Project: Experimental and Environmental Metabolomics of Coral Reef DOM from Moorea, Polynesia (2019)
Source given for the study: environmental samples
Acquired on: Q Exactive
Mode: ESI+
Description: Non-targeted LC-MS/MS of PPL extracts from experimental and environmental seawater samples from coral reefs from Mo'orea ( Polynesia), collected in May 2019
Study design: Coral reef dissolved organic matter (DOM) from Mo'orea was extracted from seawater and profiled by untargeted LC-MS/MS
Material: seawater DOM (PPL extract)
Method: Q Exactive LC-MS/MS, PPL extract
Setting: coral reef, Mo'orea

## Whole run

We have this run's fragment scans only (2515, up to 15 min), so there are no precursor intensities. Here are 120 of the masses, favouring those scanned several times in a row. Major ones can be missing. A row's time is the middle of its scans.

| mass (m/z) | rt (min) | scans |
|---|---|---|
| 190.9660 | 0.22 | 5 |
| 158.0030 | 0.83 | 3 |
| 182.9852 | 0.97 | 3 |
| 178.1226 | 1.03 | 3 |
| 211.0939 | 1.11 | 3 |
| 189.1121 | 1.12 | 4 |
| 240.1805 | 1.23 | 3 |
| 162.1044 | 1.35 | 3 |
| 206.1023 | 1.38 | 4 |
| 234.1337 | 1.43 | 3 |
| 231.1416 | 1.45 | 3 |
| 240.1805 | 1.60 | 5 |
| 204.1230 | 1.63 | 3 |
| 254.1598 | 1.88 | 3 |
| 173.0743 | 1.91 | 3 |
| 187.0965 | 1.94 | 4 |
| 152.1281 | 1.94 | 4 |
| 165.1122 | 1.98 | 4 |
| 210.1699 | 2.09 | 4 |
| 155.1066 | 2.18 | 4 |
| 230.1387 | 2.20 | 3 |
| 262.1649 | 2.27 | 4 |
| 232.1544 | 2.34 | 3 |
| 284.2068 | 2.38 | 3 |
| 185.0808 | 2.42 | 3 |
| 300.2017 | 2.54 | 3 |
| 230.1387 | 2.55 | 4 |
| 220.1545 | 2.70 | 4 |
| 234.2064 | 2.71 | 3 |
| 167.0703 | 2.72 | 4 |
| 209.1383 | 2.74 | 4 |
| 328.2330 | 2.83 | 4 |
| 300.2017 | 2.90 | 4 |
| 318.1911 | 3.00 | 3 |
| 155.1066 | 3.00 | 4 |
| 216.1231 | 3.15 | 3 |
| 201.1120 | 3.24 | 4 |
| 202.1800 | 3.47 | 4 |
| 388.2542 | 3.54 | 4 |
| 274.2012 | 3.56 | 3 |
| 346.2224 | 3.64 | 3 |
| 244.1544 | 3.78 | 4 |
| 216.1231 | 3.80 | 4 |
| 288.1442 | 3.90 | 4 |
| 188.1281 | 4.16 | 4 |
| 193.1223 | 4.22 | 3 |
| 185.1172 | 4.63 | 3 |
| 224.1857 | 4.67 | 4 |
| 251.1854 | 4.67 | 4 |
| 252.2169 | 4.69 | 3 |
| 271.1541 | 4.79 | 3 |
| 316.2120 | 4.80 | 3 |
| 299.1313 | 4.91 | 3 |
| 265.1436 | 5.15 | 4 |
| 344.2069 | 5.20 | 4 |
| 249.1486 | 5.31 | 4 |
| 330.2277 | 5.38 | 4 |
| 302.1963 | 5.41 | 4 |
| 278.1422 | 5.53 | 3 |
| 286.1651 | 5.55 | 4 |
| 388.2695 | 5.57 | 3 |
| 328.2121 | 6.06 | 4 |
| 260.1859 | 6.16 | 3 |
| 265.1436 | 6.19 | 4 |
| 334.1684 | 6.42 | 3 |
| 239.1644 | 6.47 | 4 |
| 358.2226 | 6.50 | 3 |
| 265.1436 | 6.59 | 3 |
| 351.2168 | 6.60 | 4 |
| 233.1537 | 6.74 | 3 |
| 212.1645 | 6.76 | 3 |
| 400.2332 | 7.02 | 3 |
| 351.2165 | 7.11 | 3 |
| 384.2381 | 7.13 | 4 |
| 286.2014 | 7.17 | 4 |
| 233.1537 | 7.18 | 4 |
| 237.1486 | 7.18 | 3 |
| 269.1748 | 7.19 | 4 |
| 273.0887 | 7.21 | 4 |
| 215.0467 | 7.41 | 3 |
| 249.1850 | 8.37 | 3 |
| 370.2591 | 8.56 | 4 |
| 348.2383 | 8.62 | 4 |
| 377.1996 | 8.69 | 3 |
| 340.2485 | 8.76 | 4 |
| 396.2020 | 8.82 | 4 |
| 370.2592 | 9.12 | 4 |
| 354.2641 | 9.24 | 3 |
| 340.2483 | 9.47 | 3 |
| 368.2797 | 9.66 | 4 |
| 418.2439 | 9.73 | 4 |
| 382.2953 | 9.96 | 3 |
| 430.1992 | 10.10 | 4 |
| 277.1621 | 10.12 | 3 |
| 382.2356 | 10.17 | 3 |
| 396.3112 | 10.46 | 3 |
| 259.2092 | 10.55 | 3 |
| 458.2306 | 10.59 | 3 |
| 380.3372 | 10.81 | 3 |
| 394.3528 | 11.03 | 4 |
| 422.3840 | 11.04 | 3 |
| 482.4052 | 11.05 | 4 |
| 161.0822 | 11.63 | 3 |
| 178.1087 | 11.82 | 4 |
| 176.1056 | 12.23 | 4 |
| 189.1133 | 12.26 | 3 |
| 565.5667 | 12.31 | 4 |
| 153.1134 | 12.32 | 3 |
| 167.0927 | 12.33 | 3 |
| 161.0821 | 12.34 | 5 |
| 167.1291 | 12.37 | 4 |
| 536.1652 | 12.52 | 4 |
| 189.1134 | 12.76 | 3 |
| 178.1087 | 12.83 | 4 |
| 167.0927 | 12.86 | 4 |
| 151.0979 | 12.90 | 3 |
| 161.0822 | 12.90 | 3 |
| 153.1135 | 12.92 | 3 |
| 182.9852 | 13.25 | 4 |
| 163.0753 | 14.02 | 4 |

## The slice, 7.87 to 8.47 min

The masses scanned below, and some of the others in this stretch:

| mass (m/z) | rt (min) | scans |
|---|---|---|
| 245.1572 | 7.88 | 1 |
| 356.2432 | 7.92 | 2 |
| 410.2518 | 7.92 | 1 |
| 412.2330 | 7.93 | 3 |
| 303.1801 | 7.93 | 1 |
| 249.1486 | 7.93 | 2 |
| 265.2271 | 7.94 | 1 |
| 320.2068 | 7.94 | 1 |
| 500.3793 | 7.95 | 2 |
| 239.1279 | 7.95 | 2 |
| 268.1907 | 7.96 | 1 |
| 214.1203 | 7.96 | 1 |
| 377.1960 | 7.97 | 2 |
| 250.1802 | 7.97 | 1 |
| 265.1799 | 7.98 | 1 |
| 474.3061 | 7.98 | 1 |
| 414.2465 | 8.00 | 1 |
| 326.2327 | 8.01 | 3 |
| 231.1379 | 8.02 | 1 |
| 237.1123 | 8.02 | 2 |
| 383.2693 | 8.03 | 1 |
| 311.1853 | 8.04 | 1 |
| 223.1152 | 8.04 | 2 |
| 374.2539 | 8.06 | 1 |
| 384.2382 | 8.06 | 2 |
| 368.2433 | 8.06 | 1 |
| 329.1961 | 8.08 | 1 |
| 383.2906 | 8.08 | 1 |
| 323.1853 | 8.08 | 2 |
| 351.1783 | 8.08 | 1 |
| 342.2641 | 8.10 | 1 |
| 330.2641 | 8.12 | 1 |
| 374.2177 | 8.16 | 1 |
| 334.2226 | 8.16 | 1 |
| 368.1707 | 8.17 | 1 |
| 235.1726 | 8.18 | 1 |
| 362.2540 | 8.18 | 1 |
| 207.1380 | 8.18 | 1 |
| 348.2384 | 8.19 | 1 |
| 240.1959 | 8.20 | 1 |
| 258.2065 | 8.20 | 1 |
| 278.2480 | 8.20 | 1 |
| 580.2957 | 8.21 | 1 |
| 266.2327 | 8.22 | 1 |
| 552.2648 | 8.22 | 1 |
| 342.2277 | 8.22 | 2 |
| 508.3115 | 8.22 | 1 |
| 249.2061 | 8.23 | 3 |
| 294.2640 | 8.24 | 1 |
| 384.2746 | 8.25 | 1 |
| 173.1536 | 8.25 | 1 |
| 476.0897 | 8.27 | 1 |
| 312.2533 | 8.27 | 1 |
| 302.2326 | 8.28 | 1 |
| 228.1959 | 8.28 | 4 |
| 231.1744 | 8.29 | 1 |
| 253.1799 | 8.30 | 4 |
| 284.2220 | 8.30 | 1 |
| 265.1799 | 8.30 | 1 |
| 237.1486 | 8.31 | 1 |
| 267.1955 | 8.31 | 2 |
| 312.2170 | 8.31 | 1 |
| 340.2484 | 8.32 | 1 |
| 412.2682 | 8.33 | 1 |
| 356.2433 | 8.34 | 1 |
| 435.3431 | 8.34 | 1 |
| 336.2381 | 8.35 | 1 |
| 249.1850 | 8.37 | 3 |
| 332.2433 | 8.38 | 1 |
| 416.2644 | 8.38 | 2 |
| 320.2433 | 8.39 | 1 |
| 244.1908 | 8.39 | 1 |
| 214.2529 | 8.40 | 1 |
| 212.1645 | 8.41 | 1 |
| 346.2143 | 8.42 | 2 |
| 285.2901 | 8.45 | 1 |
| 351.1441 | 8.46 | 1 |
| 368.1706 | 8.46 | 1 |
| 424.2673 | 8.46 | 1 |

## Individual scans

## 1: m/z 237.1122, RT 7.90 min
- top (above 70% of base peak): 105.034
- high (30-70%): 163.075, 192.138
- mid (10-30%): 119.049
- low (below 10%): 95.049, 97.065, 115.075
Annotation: Ion C13H17O4+, likely [M+H]+ of C13H16O4; structure open.
Peak assignments: m/z 163.075 C10H11O2+ (C3H6O2 lost); m/z 119.049 C8H7O+; m/z 115.075 C6H11O2+; m/z 105.034 C7H5O+; m/z 97.065 C6H9O+; m/z 95.049 C6H7O+

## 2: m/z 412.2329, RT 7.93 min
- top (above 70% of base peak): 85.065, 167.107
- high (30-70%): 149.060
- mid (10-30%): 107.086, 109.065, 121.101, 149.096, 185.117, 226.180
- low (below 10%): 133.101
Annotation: Ion C21H34NO7+, likely [M+NH4]+ of C21H30O7; structure open.
Peak assignments: m/z 226.180 C13H24NO2+; m/z 185.117 C10H17O3+; m/z 167.107 C10H15O2+; m/z 149.096 C10H13O+; m/z 149.060 C9H9O2+; m/z 109.065 C7H9O+; m/z 107.086 C8H11+; m/z 85.065 C5H9O+

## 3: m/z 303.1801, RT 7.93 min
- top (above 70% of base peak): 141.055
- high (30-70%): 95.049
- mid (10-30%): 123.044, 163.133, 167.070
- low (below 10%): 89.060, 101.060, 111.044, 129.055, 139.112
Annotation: The ion is C15H27O6+.
Peak assignments: m/z 163.133 C8H19O3+; m/z 141.055 C7H9O3+; m/z 139.112 C9H15O+; m/z 129.055 C6H9O3+; m/z 123.044 C7H7O2+; m/z 111.044 C6H7O2+; m/z 101.060 C5H9O2+; m/z 95.049 C6H7O+; m/z 89.060 C4H9O2+

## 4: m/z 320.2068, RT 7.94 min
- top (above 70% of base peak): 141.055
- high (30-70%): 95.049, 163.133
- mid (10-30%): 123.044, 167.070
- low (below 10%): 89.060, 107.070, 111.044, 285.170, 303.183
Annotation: Ion C15H30NO6+, likely [M+NH4]+ of C15H26O6; structure open.
Peak assignments: m/z 285.170 C15H25O5+ (H2O + NH3 lost); m/z 167.070 C9H11O3+; m/z 163.133 C8H19O3+; m/z 141.055 C7H9O3+; m/z 123.044 C7H7O2+; m/z 111.044 C6H7O2+; m/z 107.070 C4H11O3+; m/z 95.049 C6H7O+; m/z 89.060 C4H9O2+

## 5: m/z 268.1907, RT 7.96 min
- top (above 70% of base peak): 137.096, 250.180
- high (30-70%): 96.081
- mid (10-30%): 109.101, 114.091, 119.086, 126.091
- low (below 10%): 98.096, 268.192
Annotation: The ion is C15H26NO3+.
Peak assignments: m/z 268.192 C15H26NO3+ (precursor); m/z 250.180 C15H24NO2+ (H2O lost); m/z 137.096 C9H13O+; m/z 126.091 C7H12NO+; m/z 119.086 C9H11+; m/z 114.091 C6H12NO+; m/z 109.101 C8H13+; m/z 98.096 C6H12N+; m/z 96.081 C6H10N+
Ranked candidates for C15H25NO3 [M+H]+: 0.25 2-[1-[(2-oxoazepan-1-yl)methyl]cyclohexyl]acetic acid, O=C(O)CC1(CN2CCCCCC2=O)CCCCC1; 0.75 other

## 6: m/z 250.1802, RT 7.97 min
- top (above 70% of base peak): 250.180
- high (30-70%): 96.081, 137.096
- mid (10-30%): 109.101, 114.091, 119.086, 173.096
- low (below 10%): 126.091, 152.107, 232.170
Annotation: The ion is C15H24NO2+.
Peak assignments: m/z 250.180 C15H24NO2+ (precursor); m/z 232.170 C15H22NO+ (H2O lost); m/z 173.096 C12H13O+; m/z 152.107 C9H14NO+ (C6H10O lost); m/z 137.096 C9H13O+; m/z 126.091 C7H12NO+; m/z 119.086 C9H11+; m/z 114.091 C6H12NO+; m/z 109.101 C8H13+; m/z 96.081 C6H10N+

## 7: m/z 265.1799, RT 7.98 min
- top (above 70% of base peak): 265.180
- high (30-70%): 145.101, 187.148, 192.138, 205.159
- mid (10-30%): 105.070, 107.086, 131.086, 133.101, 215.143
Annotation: The ion is C16H25O3+.
Peak assignments: m/z 265.180 C16H25O3+ (precursor); m/z 215.143 C15H19O+; m/z 205.159 C14H21O+ (C2H4O2 lost); m/z 187.148 C14H19+ (C2H6O3 lost); m/z 145.101 C11H13+; m/z 131.086 C10H11+; m/z 107.086 C8H11+; m/z 105.070 C8H9+

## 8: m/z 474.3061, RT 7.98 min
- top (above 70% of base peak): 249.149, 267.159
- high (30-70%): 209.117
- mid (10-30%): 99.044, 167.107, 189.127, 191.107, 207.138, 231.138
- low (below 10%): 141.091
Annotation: Ion C24H44NO8+, likely [M+NH4]+ of C24H40O8; structure open.
Peak assignments: m/z 267.159 C15H23O4+; m/z 249.149 C15H21O3+; m/z 231.138 C15H19O2+; m/z 209.117 C12H17O3+; m/z 207.138 C13H19O2+; m/z 191.107 C12H15O2+; m/z 189.127 C13H17O+; m/z 167.107 C10H15O2+; m/z 141.091 C8H13O2+; m/z 99.044 C5H7O2+

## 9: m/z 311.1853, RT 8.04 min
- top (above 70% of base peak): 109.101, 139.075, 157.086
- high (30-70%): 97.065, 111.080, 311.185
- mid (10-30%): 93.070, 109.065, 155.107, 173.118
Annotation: The ion is C17H27O5+.
Peak assignments: m/z 311.185 C17H27O5+ (precursor); m/z 173.118 C9H17O3+; m/z 157.086 C8H13O3+; m/z 155.107 C9H15O2+; m/z 139.075 C8H11O2+; m/z 111.080 C7H11O+; m/z 109.101 C8H13+; m/z 109.065 C7H9O+; m/z 97.065 C6H9O+; m/z 93.070 C7H9+

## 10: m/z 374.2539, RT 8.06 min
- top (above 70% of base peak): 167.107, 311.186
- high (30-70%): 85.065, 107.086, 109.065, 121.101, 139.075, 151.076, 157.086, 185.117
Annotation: Ion C19H36NO6+, likely [M+NH4]+ of C19H32O6; structure open.
Peak assignments: m/z 311.186 C17H27O5+; m/z 185.117 C10H17O3+; m/z 167.107 C10H15O2+; m/z 157.086 C8H13O3+; m/z 151.076 C9H11O2+; m/z 139.075 C8H11O2+; m/z 109.065 C7H9O+; m/z 107.086 C8H11+; m/z 85.065 C5H9O+

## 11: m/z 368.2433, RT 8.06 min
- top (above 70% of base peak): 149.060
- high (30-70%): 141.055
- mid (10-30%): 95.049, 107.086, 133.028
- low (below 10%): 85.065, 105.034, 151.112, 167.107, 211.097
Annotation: Ion C20H34NO5+, likely [M+NH4]+ of C20H30O5; structure open.
Peak assignments: m/z 211.097 C11H15O4+; m/z 167.107 C10H15O2+; m/z 151.112 C10H15O+; m/z 149.060 C9H9O2+; m/z 141.055 C7H9O3+; m/z 133.028 C8H5O2+; m/z 107.086 C8H11+; m/z 105.034 C7H5O+; m/z 95.049 C6H7O+; m/z 85.065 C5H9O+

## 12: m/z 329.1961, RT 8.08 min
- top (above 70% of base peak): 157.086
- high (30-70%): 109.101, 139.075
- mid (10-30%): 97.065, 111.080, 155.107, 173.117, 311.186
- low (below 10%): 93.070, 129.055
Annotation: The ion is C17H29O6+.
Peak assignments: m/z 311.186 C17H27O5+ (H2O lost); m/z 173.117 C9H17O3+; m/z 157.086 C8H13O3+; m/z 155.107 C9H15O2+; m/z 139.075 C8H11O2+; m/z 129.055 C6H9O3+; m/z 111.080 C7H11O+; m/z 109.101 C8H13+; m/z 97.065 C6H9O+; m/z 93.070 C7H9+

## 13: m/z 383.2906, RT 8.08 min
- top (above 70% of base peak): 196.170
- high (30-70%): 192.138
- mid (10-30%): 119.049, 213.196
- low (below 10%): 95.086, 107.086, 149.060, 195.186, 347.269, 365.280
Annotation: Ion C21H39N2O4+, likely [M+H]+ of C21H38N2O4; structure open.
Peak assignments: m/z 365.280 C21H37N2O3+ (H2O lost); m/z 347.269 C21H35N2O2+ (2 H2O lost); m/z 213.196 C12H25N2O+; m/z 196.170 C12H22NO+; m/z 195.186 C12H23N2+; m/z 192.138 C12H18NO+; m/z 149.060 C9H9O2+; m/z 119.049 C8H7O+; m/z 107.086 C8H11+; m/z 95.086 C7H11+

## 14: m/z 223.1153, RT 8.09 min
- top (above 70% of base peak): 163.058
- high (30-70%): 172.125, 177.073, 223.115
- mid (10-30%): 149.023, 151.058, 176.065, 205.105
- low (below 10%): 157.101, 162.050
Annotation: The ion is C13H19OS+.
Peak assignments: m/z 223.115 C13H19OS+ (precursor); m/z 205.105 C13H17S+ (H2O lost); m/z 177.073 C11H13S+ (C2H6O lost); m/z 176.065 C11H12S+•; m/z 172.125 C13H16+•; m/z 163.058 C10H11S+ (C3H8O lost); m/z 157.101 C12H13+; m/z 151.058 C9H11S+ (C4H8O lost)

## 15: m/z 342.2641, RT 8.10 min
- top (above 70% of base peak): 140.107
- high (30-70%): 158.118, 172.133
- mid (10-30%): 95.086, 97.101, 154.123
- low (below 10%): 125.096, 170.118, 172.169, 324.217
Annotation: The ion is C19H36NO4+.
Peak assignments: m/z 172.169 C10H22NO+; m/z 172.133 C9H18NO2+; m/z 170.118 C9H16NO2+; m/z 158.118 C8H16NO2+; m/z 154.123 C9H16NO+; m/z 140.107 C8H14NO+; m/z 125.096 C8H13O+; m/z 97.101 C7H13+; m/z 95.086 C7H11+

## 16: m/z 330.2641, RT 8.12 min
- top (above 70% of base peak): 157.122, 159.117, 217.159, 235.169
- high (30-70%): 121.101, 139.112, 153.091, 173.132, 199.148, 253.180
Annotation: The ion is C18H36NO4+.
Peak assignments: m/z 253.180 C15H25O3+; m/z 235.169 C15H23O2+; m/z 217.159 C15H21O+; m/z 199.148 C15H19+; m/z 173.132 C13H17+; m/z 159.117 C12H15+; m/z 157.122 C9H17O2+; m/z 153.091 C9H13O2+; m/z 139.112 C9H15O+

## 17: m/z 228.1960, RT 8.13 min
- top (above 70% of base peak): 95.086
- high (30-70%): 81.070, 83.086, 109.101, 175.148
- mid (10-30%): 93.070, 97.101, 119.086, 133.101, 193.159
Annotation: The ion is C13H26NO2+.
Peak assignments: m/z 193.159 C13H21O+ (H2O + NH3 lost); m/z 175.148 C13H19+ (2 H2O + NH3 lost); m/z 119.086 C9H11+; m/z 109.101 C8H13+; m/z 97.101 C7H13+; m/z 95.086 C7H11+; m/z 93.070 C7H9+; m/z 83.086 C6H11+; m/z 81.070 C6H9+

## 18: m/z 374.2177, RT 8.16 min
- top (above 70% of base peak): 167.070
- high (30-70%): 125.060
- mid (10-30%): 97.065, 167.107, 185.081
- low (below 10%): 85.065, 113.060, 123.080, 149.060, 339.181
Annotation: Ion C18H32NO7+, likely [M+NH4]+ of C18H28O7; structure open.
Peak assignments: m/z 339.181 C18H27O6+ (H2O + NH3 lost); m/z 185.081 C9H13O4+; m/z 167.107 C10H15O2+; m/z 167.070 C9H11O3+; m/z 149.060 C9H9O2+; m/z 125.060 C7H9O2+; m/z 113.060 C6H9O2+; m/z 97.065 C6H9O+; m/z 85.065 C5H9O+

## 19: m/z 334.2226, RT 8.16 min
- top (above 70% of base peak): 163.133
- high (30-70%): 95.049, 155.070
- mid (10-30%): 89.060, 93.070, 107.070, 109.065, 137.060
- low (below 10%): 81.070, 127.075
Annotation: The ion is C16H32NO6+.
Peak assignments: m/z 163.133 C8H19O3+; m/z 155.070 C8H11O3+; m/z 137.060 C8H9O2+; m/z 127.075 C7H11O2+; m/z 109.065 C7H9O+; m/z 107.070 C4H11O3+; m/z 95.049 C6H7O+; m/z 93.070 C7H9+; m/z 89.060 C4H9O2+; m/z 81.070 C6H9+

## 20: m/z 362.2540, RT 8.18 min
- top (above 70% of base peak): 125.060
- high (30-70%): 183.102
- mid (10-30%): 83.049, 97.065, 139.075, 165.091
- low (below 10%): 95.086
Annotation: Ion C18H36NO6+, likely [M+NH4]+ of C18H32O6; structure open.
Peak assignments: m/z 183.102 C10H15O3+; m/z 165.091 C10H13O2+; m/z 139.075 C8H11O2+; m/z 125.060 C7H9O2+; m/z 97.065 C6H9O+; m/z 95.086 C7H11+; m/z 83.049 C5H7O+

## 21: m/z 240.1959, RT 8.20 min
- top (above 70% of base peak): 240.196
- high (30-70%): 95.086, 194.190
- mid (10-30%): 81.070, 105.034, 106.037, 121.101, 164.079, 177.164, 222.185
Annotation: The ion is C14H26NO2+.
Peak assignments: m/z 240.196 C14H26NO2+ (precursor); m/z 222.185 C14H24NO+ (H2O lost); m/z 194.190 C13H24N+ (CH2O2 lost); m/z 177.164 C13H21+ (CH5NO2 lost); m/z 105.034 C7H5O+; m/z 95.086 C7H11+; m/z 81.070 C6H9+

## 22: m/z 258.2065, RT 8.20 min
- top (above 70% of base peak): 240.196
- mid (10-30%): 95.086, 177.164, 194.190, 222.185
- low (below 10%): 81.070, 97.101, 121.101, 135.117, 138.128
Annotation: Ion C14H28NO3+, likely [M+H]+ of C14H27NO3; structure open.
Peak assignments: m/z 240.196 C14H26NO2+ (H2O lost); m/z 222.185 C14H24NO+ (2 H2O lost); m/z 194.190 C13H24N+ (CH2O2 + H2O lost); m/z 177.164 C13H21+; m/z 138.128 C9H16N+; m/z 135.117 C10H15+; m/z 97.101 C7H13+; m/z 95.086 C7H11+; m/z 81.070 C6H9+
Ranked candidates for C14H27NO3 [M+H]+: 0.12 14-amino-14-oxotetradecanoic acid, NC(=O)CCCCCCCCCCCCC(=O)O (in silico); 0.06 14-amino-7-oxotetradecanoic acid, NCCCCCCCC(=O)CCCCCC(=O)O; 0.82 other

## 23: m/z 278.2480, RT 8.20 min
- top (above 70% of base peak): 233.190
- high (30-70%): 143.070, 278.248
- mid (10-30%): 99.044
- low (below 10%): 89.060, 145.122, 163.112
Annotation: The ion is C18H32NO+.
Peak assignments: m/z 278.248 C18H32NO+ (precursor); m/z 233.190 C16H25O+ (C2H7N lost); m/z 163.112 C11H15O+

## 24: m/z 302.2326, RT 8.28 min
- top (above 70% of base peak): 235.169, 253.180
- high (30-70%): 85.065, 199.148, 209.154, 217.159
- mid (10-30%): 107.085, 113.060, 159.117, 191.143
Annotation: The ion is C16H32NO4+.
Peak assignments: m/z 253.180 C15H25O3+; m/z 235.169 C15H23O2+; m/z 217.159 C15H21O+; m/z 209.154 C13H21O2+; m/z 199.148 C15H19+; m/z 191.143 C13H19O+; m/z 159.117 C12H15+; m/z 113.060 C6H9O2+; m/z 107.085 C8H11+; m/z 85.065 C5H9O+

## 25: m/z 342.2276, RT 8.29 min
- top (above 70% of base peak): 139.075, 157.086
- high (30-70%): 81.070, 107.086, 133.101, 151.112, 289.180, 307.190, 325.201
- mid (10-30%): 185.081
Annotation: The ion is C18H32NO5+.
Peak assignments: m/z 325.201 C18H29O5+ (NH3 lost); m/z 307.190 C18H27O4+ (H2O + NH3 lost); m/z 289.180 C18H25O3+ (2 H2O + NH3 lost); m/z 185.081 C9H13O4+; m/z 157.086 C8H13O3+; m/z 151.112 C10H15O+; m/z 139.075 C8H11O2+; m/z 107.086 C8H11+; m/z 81.070 C6H9+

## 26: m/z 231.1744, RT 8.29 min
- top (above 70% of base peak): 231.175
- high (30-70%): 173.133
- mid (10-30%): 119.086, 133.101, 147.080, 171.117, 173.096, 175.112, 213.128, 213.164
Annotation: The ion is C16H23O+.
Peak assignments: m/z 231.175 C16H23O+ (precursor); m/z 213.164 C16H21+ (H2O lost); m/z 175.112 C12H15O+ (C4H8 lost); m/z 173.133 C13H17+ (C3H6O lost); m/z 173.096 C12H13O+ (C4H10 lost); m/z 171.117 C13H15+ (C3H8O lost); m/z 147.080 C10H11O+ (C6H12 lost); m/z 119.086 C9H11+

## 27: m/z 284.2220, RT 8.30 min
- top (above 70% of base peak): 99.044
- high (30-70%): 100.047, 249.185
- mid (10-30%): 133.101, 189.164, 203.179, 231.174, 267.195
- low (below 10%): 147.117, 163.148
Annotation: Ion C16H30NO3+, likely [M+NH4]+ of C16H26O3; structure open.
Peak assignments: m/z 267.195 C16H27O3+ (NH3 lost); m/z 249.185 C16H25O2+ (H2O + NH3 lost); m/z 231.174 C16H23O+ (2 H2O + NH3 lost); m/z 203.179 C15H23+; m/z 189.164 C14H21+; m/z 163.148 C12H19+; m/z 147.117 C11H15+; m/z 99.044 C5H7O2+

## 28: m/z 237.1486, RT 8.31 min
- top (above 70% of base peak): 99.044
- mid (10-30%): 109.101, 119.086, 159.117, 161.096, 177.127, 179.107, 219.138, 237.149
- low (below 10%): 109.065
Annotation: The ion is C14H21O3+.
Peak assignments: m/z 237.149 C14H21O3+ (precursor); m/z 219.138 C14H19O2+ (H2O lost); m/z 179.107 C11H15O2+ (C3H6O lost); m/z 177.127 C12H17O+ (C2H4O2 lost); m/z 161.096 C11H13O+ (C3H8O2 lost); m/z 159.117 C12H15+ (C2H6O3 lost); m/z 119.086 C9H11+; m/z 109.101 C8H13+; m/z 109.065 C7H9O+; m/z 99.044 C5H7O2+

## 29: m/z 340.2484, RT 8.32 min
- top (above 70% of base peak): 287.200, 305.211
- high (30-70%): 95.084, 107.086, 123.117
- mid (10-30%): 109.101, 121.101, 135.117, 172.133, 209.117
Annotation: Ion C19H34NO4+, likely [M+NH4]+ of C19H30O4; structure open.
Peak assignments: m/z 305.211 C19H29O3+ (H2O + NH3 lost); m/z 287.200 C19H27O2+ (2 H2O + NH3 lost); m/z 209.117 C12H17O3+; m/z 172.133 C9H18NO2+; m/z 135.117 C10H15+; m/z 123.117 C9H15+; m/z 109.101 C8H13+; m/z 107.086 C8H11+

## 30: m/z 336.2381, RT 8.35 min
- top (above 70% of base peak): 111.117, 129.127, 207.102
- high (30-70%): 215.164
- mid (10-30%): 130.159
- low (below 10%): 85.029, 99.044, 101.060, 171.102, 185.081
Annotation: The ion is C16H34NO6+.
Peak assignments: m/z 215.164 C12H23O3+; m/z 171.102 C9H15O3+; m/z 129.127 C8H17O+; m/z 111.117 C8H15+; m/z 101.060 C5H9O2+; m/z 99.044 C5H7O2+; m/z 85.029 C4H5O2+

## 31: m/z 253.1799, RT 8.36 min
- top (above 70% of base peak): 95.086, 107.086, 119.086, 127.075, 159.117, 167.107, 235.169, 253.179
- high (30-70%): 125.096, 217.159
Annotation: Ion C15H25O3+, likely [M+H]+ of C15H24O3; structure open.
Peak assignments: m/z 253.179 C15H25O3+ (precursor); m/z 235.169 C15H23O2+ (H2O lost); m/z 217.159 C15H21O+ (2 H2O lost); m/z 167.107 C10H15O2+ (C5H10O lost); m/z 159.117 C12H15+; m/z 127.075 C7H11O2+; m/z 125.096 C8H13O+; m/z 119.086 C9H11+; m/z 107.086 C8H11+; m/z 95.086 C7H11+

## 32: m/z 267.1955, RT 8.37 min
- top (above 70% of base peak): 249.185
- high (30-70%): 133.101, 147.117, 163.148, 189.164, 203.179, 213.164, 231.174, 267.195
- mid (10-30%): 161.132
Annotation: Appears at about the same time as scan 27, and together they fit one molecule, C16H26O3, as [M+NH4]+ there and [M+H]+ here. The ion is then C16H27O3+.
Peak assignments: m/z 267.195 C16H27O3+ (precursor); m/z 249.185 C16H25O2+ (H2O lost); m/z 231.174 C16H23O+ (2 H2O lost); m/z 213.164 C16H21+ (3 H2O lost); m/z 203.179 C15H23+ (CH2O2 + H2O lost); m/z 189.164 C14H21+ (C2H6O3 lost); m/z 163.148 C12H19+; m/z 161.132 C12H17+; m/z 147.117 C11H15+

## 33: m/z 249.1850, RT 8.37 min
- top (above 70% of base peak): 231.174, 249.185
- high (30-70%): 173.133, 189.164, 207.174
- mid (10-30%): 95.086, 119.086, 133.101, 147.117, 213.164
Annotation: Appears at about the same time as scan 27, and together they fit one molecule, C16H26O3, as [M+NH4]+ there and [M+H-H2O]+ here. That would make the ion C16H25O2+.
Peak assignments: m/z 249.185 C16H25O2+ (precursor); m/z 231.174 C16H23O+ (H2O lost); m/z 213.164 C16H21+ (2 H2O lost); m/z 207.174 C14H23O+ (C2H2O lost); m/z 189.164 C14H21+ (C2H4O2 lost); m/z 173.133 C13H17+ (C3H8O2 lost); m/z 147.117 C11H15+; m/z 119.086 C9H11+; m/z 95.086 C7H11+

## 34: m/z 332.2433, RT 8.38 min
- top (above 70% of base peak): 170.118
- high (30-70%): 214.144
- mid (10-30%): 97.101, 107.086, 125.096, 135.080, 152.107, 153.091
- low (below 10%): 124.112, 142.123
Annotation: Ion C17H34NO5+, likely [M+H]+ of C17H33NO5; structure open.
Peak assignments: m/z 214.144 C11H20NO3+; m/z 170.118 C9H16NO2+; m/z 153.091 C9H13O2+; m/z 152.107 C9H14NO+; m/z 142.123 C8H16NO+; m/z 135.080 C9H11O+; m/z 125.096 C8H13O+; m/z 124.112 C8H14N+; m/z 107.086 C8H11+; m/z 97.101 C7H13+
Ranked candidates for C17H33NO5 [M+H]+: 0.21 CCCCOCCOCCOC(=O)CCCCCCCC(N)=O (in silico); 0.79 other

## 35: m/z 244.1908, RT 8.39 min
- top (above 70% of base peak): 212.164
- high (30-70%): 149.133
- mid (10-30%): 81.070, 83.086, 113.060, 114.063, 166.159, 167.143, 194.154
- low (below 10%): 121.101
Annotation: Ion C13H26NO3+, likely [M+H]+ of C13H25NO3; structure open.
Peak assignments: m/z 212.164 C12H22NO2+ (CH4O lost); m/z 194.154 C12H20NO+; m/z 167.143 C11H19O+ (C2H7NO2 lost); m/z 166.159 C11H20N+ (C2H6O3 lost); m/z 149.133 C11H17+; m/z 113.060 C6H9O2+; m/z 83.086 C6H11+; m/z 81.070 C6H9+

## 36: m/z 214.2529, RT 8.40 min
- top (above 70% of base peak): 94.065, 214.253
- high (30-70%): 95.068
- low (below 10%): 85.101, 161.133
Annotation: The ion is C14H32N+.

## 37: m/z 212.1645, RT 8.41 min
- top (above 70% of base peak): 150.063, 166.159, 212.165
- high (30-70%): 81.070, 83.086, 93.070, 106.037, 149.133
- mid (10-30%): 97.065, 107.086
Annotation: The ion is C12H22NO2+.
Peak assignments: m/z 212.165 C12H22NO2+ (precursor); m/z 166.159 C11H20N+ (CH2O2 lost); m/z 149.133 C11H17+ (CH5NO2 lost); m/z 107.086 C8H11+; m/z 97.065 C6H9O+; m/z 93.070 C7H9+; m/z 83.086 C6H11+; m/z 81.070 C6H9+
Ranked candidates: 0.07 azacyclotridecane-2,13-dione, O=C1CCCCCCCCCCC(=O)N1 as [M+H]+; 0.05 12-amino-12-oxododecanoic acid, NC(=O)CCCCCCCCCCC(=O)O as [M+H-H2O]+ (in silico); 0.88 other

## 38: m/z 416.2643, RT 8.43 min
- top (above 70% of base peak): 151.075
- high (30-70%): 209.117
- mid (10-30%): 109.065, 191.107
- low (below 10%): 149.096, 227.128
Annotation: The ion is C21H38NO7+.
Peak assignments: m/z 227.128 C12H19O4+; m/z 209.117 C12H17O3+; m/z 191.107 C12H15O2+; m/z 151.075 C9H11O2+; m/z 149.096 C10H13O+; m/z 109.065 C7H9O+

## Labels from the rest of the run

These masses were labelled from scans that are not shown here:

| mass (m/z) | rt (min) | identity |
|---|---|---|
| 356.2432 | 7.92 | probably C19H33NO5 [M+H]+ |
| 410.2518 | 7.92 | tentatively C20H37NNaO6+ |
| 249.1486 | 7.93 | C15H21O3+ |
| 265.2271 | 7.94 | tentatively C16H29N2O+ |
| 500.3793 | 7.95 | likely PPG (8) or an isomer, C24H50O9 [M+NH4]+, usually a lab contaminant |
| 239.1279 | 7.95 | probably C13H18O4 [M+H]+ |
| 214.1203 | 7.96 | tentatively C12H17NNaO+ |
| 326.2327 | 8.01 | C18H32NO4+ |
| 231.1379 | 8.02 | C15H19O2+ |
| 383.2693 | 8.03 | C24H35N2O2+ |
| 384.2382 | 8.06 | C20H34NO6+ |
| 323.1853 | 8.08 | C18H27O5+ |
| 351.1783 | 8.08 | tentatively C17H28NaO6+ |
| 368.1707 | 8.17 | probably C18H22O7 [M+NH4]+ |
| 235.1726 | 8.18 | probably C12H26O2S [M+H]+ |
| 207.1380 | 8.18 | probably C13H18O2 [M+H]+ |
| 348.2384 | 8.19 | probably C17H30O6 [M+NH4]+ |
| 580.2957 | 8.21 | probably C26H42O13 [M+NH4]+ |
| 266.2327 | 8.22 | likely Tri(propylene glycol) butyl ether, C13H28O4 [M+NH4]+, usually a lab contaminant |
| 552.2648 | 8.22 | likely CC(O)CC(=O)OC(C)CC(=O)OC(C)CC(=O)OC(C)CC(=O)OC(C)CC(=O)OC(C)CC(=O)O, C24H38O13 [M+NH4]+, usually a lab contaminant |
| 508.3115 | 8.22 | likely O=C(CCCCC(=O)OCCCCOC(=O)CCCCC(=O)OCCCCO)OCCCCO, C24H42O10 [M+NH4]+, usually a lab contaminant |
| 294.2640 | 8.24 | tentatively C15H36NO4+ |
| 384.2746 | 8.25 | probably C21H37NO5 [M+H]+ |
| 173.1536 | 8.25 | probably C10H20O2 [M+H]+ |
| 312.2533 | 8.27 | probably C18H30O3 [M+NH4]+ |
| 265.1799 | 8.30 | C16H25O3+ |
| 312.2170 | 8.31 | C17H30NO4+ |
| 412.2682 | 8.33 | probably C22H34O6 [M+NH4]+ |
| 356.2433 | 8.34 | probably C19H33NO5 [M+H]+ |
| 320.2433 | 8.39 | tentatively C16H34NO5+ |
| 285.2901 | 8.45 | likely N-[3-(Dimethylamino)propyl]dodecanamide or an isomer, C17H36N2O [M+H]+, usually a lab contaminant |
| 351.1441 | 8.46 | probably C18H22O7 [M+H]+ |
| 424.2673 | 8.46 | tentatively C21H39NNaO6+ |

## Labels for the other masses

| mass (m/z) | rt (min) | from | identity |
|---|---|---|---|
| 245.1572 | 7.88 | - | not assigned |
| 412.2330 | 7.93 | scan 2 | probably C21H30O7 [M+NH4]+ |
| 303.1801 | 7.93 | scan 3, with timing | probably [M+H]+ of the molecule that gives 320.2068 (C15H26O6) |
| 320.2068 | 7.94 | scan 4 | probably C15H26O6 [M+NH4]+ |
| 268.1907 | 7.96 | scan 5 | C15H26NO3+ |
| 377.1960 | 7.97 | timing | probably [M+H-H2O]+ of the molecule that gives 412.2330 (C21H30O7) |
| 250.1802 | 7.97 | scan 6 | C15H24NO2+ |
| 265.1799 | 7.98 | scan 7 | C16H25O3+ |
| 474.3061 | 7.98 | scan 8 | probably C24H40O8 [M+NH4]+ |
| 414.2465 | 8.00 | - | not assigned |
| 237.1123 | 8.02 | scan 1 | probably C13H16O4 [M+H]+ |
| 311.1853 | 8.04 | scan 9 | C17H27O5+ |
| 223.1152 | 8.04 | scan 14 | C13H19OS+ |
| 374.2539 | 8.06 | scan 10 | probably C19H32O6 [M+NH4]+ |
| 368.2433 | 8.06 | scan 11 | probably C20H30O5 [M+NH4]+ |
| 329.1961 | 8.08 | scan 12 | C17H29O6+ |
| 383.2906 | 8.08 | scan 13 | probably C21H38N2O4 [M+H]+ |
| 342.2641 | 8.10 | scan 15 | C19H36NO4+ |
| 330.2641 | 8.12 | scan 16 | C18H36NO4+ |
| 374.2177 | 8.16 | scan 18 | probably C18H28O7 [M+NH4]+ |
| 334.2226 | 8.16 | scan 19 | C16H32NO6+ |
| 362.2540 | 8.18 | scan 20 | probably C18H32O6 [M+NH4]+ |
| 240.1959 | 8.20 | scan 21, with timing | probably [M+H-H2O]+ of the molecule that gives 258.2065 (C14H27NO3) |
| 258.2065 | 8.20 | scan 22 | probably C14H27NO3 [M+H]+ |
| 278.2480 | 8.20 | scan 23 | C18H32NO+ |
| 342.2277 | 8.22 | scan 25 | C18H32NO5+ |
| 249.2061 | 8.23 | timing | probably [M+H]+ of the molecule that gives 266.2327 (likely Tri(propylene glycol) butyl ether), usually a lab contaminant |
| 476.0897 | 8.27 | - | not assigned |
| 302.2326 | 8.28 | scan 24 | C16H32NO4+ |
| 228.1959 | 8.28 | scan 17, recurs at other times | C13H26NO2+ (perhaps background, or a peak's tail) |
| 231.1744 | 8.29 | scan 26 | C16H23O+ |
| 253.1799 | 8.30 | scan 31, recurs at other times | probably C15H24O3 [M+H]+ (perhaps background, or a peak's tail) |
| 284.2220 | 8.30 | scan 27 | probably C16H26O3 [M+NH4]+ |
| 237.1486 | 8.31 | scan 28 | C14H21O3+ |
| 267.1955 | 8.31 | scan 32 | C16H27O3+ |
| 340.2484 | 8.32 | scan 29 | probably C19H30O4 [M+NH4]+ |
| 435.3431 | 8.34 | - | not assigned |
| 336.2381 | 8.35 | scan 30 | C16H34NO6+ |
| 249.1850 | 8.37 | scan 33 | C16H25O2+ |
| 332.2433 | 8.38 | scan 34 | probably C17H33NO5 [M+H]+ |
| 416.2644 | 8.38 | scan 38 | C21H38NO7+ |
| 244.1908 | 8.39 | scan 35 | probably C13H25NO3 [M+H]+ |
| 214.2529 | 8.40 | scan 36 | probably C14H32N+ |
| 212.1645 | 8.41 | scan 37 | C12H22NO2+ |
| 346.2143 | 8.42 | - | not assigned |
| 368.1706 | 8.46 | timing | probably [M+NH4]+ of the molecule that gives 351.1441 (C18H22O7) |

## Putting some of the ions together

- At 7.93 min, 2 masses probably come from one molecule, C21H30O7: 412.2330 [M+NH4]+ and 377.1960 [M+H-H2O]+.
- At 7.94 min, 2 masses probably come from one molecule, C15H26O6: 320.2068 [M+NH4]+ and 303.1801 [M+H]+.
- At 8.20 min, 2 masses probably come from one molecule, C14H27NO3: 258.2065 [M+H]+ and 240.1959 [M+H-H2O]+.
- At 8.22 min, 2 masses probably come from one molecule, likely Tri(propylene glycol) butyl ether (C13H28O4), usually a lab contaminant: 266.2327 [M+NH4]+ and 249.2061 [M+H]+.
- At 8.46 min, 2 masses probably come from one molecule, C18H22O7: 351.1441 [M+H]+ and 368.1706 [M+NH4]+.